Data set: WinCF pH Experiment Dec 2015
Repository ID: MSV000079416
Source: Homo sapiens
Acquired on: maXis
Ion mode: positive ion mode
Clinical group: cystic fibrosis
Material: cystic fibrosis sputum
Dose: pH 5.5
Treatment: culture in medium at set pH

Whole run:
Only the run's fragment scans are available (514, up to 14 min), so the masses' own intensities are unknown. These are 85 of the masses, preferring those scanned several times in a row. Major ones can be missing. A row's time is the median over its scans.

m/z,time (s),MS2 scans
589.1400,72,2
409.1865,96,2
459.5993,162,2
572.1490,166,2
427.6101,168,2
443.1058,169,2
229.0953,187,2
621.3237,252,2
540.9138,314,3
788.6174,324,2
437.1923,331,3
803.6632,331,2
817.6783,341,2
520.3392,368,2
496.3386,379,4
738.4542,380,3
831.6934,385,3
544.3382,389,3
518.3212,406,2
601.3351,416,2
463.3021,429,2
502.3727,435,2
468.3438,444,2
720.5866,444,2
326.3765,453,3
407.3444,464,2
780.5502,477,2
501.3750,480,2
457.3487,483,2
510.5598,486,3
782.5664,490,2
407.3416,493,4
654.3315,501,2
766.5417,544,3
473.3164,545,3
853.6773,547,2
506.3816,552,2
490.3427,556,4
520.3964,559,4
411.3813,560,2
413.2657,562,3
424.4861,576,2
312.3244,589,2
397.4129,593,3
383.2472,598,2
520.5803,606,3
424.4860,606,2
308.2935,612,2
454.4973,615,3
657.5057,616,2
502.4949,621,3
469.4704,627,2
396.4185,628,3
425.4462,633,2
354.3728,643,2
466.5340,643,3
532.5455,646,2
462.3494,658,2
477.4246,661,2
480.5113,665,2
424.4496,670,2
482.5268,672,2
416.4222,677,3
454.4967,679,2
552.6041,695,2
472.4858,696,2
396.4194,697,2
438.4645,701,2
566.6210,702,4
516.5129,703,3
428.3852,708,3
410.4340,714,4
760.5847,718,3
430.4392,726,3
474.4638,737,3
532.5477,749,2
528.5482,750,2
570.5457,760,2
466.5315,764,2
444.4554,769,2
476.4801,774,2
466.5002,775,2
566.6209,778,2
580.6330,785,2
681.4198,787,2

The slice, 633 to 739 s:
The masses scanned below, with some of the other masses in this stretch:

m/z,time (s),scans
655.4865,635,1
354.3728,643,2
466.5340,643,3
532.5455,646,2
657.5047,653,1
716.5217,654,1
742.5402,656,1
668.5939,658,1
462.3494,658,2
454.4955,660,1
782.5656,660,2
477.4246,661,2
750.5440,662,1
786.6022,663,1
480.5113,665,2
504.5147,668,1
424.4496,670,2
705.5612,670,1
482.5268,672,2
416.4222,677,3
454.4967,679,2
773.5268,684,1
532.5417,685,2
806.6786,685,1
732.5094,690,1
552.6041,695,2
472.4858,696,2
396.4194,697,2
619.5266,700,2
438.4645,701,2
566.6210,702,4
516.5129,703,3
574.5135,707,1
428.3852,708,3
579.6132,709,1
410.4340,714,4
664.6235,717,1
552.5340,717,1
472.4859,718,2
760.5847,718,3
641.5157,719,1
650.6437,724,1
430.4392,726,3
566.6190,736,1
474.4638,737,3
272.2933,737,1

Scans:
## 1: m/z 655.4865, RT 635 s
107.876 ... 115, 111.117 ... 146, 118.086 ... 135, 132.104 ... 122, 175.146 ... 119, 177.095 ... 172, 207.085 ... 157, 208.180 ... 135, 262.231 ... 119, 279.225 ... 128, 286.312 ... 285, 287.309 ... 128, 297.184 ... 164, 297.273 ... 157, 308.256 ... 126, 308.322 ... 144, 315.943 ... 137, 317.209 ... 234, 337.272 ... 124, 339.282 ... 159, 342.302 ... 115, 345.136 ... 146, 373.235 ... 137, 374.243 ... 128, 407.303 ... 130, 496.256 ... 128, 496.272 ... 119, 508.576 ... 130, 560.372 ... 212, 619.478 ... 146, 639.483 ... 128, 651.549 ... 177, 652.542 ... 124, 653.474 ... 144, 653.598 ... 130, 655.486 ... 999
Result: Ion formula probably C39H68NaO6+. The call may need more than this one scan. Much of the strong signal is not assigned to this ion.

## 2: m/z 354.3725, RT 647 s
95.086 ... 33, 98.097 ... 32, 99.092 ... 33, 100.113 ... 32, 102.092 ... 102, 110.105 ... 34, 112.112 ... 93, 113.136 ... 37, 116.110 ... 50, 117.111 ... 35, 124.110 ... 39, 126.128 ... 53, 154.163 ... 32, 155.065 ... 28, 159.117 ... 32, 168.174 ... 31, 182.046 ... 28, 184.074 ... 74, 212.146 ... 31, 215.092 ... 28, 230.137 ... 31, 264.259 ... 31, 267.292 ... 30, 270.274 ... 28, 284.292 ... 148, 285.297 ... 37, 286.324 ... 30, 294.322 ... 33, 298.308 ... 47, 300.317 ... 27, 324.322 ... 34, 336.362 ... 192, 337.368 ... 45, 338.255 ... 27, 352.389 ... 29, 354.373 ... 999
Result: Formula only (level 4): ion C23H48NO+; adduct uncertain.
Annotated peaks: 354.373 precursor; 336.362 C23H46N+ (H2O lost); 298.308 C19H40NO+ (C4H8 lost); 284.292 C18H38NO+ (C5H10 lost); 168.174 C11H22N+; 126.128 C8H16N+; 112.112 C7H14N+; 102.092 C5H12NO+; 100.113 C6H14N+; 98.097 C6H12N+; 95.086 C7H11+

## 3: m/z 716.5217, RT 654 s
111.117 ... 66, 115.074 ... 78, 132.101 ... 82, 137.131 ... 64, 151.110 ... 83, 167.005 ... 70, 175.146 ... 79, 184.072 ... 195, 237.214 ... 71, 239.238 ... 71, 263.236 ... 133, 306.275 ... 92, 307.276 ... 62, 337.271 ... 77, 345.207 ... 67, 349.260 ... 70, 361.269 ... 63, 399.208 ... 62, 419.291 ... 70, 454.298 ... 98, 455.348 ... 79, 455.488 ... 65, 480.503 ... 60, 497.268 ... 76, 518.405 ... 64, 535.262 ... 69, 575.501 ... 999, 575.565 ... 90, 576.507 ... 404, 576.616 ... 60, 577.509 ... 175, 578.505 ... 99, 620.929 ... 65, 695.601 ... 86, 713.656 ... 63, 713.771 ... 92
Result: Composition C39H75NO8P+; not identified further. Class: Glycerophospholipids.
Annotated peaks: 575.501 C37H67O4+; 455.348 C23H52O6P+; 419.291 C22H44O5P+; 337.271 C21H37O3+; 263.236 C18H31O+; 184.072 C5H15NO4P+; 137.131 C10H17+; 132.101 C6H14NO2+; 115.074 C6H11O2+; 111.117 C8H15+

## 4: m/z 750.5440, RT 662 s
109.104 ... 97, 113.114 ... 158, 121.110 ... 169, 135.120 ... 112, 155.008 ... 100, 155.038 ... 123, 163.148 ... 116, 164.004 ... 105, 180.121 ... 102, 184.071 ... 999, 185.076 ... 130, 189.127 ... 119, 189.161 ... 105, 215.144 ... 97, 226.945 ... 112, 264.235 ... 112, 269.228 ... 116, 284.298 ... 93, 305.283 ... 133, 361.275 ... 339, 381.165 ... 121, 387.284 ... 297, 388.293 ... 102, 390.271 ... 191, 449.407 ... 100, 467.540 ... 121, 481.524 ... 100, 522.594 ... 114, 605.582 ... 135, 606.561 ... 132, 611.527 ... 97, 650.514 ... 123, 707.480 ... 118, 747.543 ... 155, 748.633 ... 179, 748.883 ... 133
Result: Ion formula probably C43H77NO7P+. A better scan would help confirm this.

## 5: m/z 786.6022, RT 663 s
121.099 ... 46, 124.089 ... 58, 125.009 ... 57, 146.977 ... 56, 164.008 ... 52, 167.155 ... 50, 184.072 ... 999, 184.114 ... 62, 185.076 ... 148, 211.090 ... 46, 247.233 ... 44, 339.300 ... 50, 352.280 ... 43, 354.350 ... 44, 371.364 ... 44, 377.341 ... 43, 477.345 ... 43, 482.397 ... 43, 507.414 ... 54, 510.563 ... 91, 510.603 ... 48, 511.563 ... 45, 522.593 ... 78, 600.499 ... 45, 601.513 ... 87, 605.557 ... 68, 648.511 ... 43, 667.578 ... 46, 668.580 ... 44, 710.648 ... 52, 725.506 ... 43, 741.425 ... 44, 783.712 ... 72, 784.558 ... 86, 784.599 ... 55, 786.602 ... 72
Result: Composition C44H85NO8P+; not identified further. Class: Glycerophospholipids. A better scan would help confirm this.
Annotated peaks: 786.602 precursor; 667.578 C41H80O4P+; 605.557 C36H78O4P+; 601.513 C39H69O4+; 522.593 C36H76N+; 507.414 C28H60O5P+; 482.397 C25H57NO5P+; 377.341 C25H45O2+; 371.364 C27H47+; 184.072 C5H15NO4P+

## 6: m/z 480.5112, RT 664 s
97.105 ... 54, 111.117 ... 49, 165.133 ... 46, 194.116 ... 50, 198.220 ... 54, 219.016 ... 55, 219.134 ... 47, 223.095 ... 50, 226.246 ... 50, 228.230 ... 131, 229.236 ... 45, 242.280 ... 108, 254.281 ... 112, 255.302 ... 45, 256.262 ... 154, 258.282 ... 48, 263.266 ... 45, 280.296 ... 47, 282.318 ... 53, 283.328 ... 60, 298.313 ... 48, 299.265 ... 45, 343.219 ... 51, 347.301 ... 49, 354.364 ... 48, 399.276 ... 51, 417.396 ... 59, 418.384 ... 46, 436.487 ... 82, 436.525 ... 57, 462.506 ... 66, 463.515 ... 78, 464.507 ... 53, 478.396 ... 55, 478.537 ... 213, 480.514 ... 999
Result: Ion formula probably C32H66NO+.

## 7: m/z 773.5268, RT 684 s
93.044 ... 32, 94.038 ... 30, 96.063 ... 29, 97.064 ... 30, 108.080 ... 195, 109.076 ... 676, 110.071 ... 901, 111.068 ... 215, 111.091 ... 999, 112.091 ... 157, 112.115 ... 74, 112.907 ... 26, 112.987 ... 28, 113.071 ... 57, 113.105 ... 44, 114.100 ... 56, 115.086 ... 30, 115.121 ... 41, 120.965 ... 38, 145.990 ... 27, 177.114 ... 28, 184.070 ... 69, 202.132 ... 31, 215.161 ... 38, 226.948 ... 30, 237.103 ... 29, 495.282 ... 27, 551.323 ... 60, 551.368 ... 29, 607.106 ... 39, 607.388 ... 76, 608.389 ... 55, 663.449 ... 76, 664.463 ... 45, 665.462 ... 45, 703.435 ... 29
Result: By mass alone: 113.071 C5H9N2O+, 111.091 C6H11N2+, 109.076 C6H9N2+, 108.080 C7H10N+.

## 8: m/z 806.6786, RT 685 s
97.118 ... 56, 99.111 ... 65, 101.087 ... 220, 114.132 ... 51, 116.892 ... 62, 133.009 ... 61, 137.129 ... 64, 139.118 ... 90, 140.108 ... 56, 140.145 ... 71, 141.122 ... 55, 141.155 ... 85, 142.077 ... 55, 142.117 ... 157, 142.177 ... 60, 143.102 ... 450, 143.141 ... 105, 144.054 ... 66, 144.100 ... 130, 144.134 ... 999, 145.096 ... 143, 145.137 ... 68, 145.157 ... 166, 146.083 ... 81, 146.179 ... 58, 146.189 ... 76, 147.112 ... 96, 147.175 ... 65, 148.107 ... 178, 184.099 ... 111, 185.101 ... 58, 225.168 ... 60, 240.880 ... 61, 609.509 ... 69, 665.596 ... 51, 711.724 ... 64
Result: By mass alone: 148.107 C5H14N3O2+, 147.112 C6H15N2O2+, 145.096 C6H13N2O2+.

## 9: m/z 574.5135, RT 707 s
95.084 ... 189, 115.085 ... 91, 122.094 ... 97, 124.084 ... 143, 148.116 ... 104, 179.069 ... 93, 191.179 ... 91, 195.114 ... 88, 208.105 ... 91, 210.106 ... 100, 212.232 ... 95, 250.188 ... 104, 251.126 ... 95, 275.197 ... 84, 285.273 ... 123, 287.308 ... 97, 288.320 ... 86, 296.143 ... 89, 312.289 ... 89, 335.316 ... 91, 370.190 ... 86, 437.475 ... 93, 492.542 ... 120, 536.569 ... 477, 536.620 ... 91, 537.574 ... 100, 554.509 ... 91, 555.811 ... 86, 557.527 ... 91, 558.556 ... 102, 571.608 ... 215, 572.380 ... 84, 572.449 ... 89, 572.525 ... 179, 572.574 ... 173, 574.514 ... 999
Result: Ion formula probably C35H69NNaO3+. Another ion of the same compound would help confirm this.

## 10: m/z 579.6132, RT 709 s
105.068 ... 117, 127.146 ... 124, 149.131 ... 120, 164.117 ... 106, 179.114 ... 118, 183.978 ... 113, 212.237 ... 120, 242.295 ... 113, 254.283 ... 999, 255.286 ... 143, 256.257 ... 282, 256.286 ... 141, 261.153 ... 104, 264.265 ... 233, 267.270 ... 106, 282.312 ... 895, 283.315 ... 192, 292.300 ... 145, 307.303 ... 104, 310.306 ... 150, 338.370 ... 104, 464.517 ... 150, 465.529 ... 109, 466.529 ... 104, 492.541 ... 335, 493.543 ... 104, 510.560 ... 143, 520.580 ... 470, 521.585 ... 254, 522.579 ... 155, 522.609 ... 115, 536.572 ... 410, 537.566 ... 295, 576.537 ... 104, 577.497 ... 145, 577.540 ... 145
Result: Neutral losses: C3H6 to 537.566. By mass alone: 149.131 C11H17+.

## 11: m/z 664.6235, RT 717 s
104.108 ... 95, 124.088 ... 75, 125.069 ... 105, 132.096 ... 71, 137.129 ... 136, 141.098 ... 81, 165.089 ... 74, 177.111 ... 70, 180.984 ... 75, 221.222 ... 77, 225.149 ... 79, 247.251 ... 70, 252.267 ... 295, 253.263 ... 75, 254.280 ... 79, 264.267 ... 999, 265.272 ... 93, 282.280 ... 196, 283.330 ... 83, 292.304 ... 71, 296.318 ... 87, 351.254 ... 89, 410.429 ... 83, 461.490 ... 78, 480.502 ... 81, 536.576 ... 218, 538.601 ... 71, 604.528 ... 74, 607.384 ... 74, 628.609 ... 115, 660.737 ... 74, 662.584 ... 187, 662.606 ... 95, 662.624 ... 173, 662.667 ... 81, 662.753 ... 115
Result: Tentatively the lipid Cer 42:2;O3 (C42H81NO4, [M+H]+). A better scan would help confirm this.
Annotated peaks: 536.576 C36H74NO+; 282.280 C18H36NO+; 264.267 C18H34N+; 252.267 C17H34N+; 225.149 C13H21O3+

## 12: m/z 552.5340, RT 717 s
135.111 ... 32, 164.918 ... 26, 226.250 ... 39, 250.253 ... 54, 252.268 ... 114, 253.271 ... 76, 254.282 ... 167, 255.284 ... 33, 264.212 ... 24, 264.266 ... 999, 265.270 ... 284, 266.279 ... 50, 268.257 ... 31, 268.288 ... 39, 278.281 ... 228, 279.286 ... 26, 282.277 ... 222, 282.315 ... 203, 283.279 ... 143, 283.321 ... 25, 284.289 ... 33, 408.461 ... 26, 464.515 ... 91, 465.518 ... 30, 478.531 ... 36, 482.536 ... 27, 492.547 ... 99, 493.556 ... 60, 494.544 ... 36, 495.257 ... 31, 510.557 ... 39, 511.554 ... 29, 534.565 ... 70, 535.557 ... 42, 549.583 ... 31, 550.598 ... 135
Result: Fragments are those of a ceramide. Mass fits Cer 18:1;O2/17:0, C35H69NO3, as [M+H]+.
Annotated peaks: 464.515 C32H66N+ (C3H4O3 lost); 282.315 C19H40N+; 282.277 C18H36NO+; 264.266 C18H34N+; 254.282 C17H36N+; 252.268 C17H34N+; 250.253 C17H32N+

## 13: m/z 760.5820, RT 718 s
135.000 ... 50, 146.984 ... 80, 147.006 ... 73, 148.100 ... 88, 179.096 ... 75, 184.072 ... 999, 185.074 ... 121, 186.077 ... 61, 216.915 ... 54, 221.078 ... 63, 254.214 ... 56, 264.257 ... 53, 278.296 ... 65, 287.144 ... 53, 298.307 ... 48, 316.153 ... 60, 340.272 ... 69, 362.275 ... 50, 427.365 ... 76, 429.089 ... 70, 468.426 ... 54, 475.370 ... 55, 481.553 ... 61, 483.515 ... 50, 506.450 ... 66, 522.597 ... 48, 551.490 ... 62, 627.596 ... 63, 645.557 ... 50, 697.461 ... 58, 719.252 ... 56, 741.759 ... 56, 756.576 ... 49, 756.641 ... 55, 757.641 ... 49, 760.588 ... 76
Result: Likely formula C42H82NO8P ([M+H]+, ion C42H83NO8P+). Class: Glycerophospholipids.
Annotated peaks: 760.588 precursor; 645.557 C38H78O5P+; 522.597 C36H76N+; 483.515 C32H67O2+; 184.072 C5H15NO4P+; 147.006 CH8O6P+; 146.984 C4H4O4P+

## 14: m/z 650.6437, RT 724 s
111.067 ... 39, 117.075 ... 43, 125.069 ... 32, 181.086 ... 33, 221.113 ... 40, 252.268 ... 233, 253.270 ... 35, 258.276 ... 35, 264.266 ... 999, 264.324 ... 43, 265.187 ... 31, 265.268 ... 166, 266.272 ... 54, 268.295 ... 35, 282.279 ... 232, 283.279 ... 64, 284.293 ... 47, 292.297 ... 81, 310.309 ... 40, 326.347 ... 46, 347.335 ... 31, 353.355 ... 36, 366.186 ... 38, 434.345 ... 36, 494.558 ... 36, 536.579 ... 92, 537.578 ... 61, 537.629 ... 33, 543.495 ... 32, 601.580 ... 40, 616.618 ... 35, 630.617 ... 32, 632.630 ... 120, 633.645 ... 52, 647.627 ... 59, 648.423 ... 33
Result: [M+H]+ of Cer 18:1;O2/24:0, C42H83NO3 (rule-based lipid annotation).
Annotated peaks: 632.630 C42H82NO2+ (H2O lost); 310.309 C20H40NO+; 292.297 C20H38N+; 284.293 C18H38NO+; 282.279 C18H36NO+; 264.266 C18H34N+; 252.268 C17H34N+

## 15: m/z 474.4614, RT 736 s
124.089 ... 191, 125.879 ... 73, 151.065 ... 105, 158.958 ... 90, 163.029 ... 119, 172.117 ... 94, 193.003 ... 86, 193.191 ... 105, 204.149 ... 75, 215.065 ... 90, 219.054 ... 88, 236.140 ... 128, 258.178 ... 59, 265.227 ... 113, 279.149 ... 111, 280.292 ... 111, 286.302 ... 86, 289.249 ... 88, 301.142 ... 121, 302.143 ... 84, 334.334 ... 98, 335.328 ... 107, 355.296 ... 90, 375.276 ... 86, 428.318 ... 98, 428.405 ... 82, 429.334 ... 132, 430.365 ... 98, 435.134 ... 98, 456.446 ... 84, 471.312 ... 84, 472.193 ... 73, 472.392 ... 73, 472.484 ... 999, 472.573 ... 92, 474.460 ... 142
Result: Ion formula probably C30H61NNaO+. Another ion of the same compound would help confirm this.

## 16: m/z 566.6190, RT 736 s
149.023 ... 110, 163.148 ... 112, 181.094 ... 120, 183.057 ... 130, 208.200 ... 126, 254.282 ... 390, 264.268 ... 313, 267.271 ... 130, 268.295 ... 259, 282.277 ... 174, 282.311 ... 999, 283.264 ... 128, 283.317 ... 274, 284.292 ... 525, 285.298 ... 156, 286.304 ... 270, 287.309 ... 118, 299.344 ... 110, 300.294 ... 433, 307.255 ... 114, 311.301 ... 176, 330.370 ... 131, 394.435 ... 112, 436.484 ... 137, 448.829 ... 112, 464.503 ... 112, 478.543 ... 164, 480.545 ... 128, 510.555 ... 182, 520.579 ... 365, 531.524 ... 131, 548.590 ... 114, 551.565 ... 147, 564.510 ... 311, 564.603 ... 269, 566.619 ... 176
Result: Neutral losses: C2H6O to 520.579. By mass alone: 163.148 C12H19+.

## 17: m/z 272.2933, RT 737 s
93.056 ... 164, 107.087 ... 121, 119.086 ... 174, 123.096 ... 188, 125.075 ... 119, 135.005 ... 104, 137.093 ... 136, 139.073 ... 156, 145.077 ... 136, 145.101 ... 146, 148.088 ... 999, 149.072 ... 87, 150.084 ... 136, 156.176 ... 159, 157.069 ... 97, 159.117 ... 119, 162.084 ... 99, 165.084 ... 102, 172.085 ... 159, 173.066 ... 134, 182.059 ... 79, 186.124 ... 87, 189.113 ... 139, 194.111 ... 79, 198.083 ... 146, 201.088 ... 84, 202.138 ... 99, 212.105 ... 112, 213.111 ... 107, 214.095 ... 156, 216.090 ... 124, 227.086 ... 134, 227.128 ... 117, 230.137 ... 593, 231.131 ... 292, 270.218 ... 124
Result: Ion formula probably C17H38NO+. Much of the strong signal is not assigned to this ion.

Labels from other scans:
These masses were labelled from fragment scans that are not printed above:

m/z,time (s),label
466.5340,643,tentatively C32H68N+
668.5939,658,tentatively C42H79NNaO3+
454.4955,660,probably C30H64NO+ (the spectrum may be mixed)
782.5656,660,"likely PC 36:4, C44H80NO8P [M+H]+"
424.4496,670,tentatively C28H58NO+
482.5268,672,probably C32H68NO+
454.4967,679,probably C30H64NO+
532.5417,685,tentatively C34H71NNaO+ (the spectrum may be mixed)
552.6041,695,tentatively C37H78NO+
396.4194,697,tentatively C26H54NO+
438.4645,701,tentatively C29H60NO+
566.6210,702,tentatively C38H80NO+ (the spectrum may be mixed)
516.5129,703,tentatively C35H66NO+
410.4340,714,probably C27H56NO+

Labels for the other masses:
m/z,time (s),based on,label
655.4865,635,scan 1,tentatively C39H68NaO6+ (the spectrum may be mixed)
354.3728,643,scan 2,C23H48NO+
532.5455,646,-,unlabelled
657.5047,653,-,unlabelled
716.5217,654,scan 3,C39H75NO8P+
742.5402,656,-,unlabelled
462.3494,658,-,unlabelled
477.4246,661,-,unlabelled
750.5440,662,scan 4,tentatively C43H77NO7P+
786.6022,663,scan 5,probably C44H85NO8P+
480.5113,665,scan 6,tentatively C32H66NO+
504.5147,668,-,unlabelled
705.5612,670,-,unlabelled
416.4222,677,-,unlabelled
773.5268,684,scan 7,unlabelled
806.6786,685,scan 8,unlabelled
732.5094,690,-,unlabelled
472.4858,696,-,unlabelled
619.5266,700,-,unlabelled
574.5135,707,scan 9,tentatively C35H69NNaO3+
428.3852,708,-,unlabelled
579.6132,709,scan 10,unlabelled
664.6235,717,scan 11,"tentatively Cer 42:2;O3, C42H81NO4 [M+H]+"
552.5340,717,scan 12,"Cer 18:1;O2/17:0, C35H69NO3 [M+H]+"
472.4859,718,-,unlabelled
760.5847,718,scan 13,probably C42H82NO8P [M+H]+
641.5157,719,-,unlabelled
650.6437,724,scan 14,"Cer 18:1;O2/24:0, C42H83NO3 [M+H]+"
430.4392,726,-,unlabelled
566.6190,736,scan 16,unlabelled
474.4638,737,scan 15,tentatively C30H61NNaO+
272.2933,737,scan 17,tentatively C17H38NO+ (the spectrum may be mixed)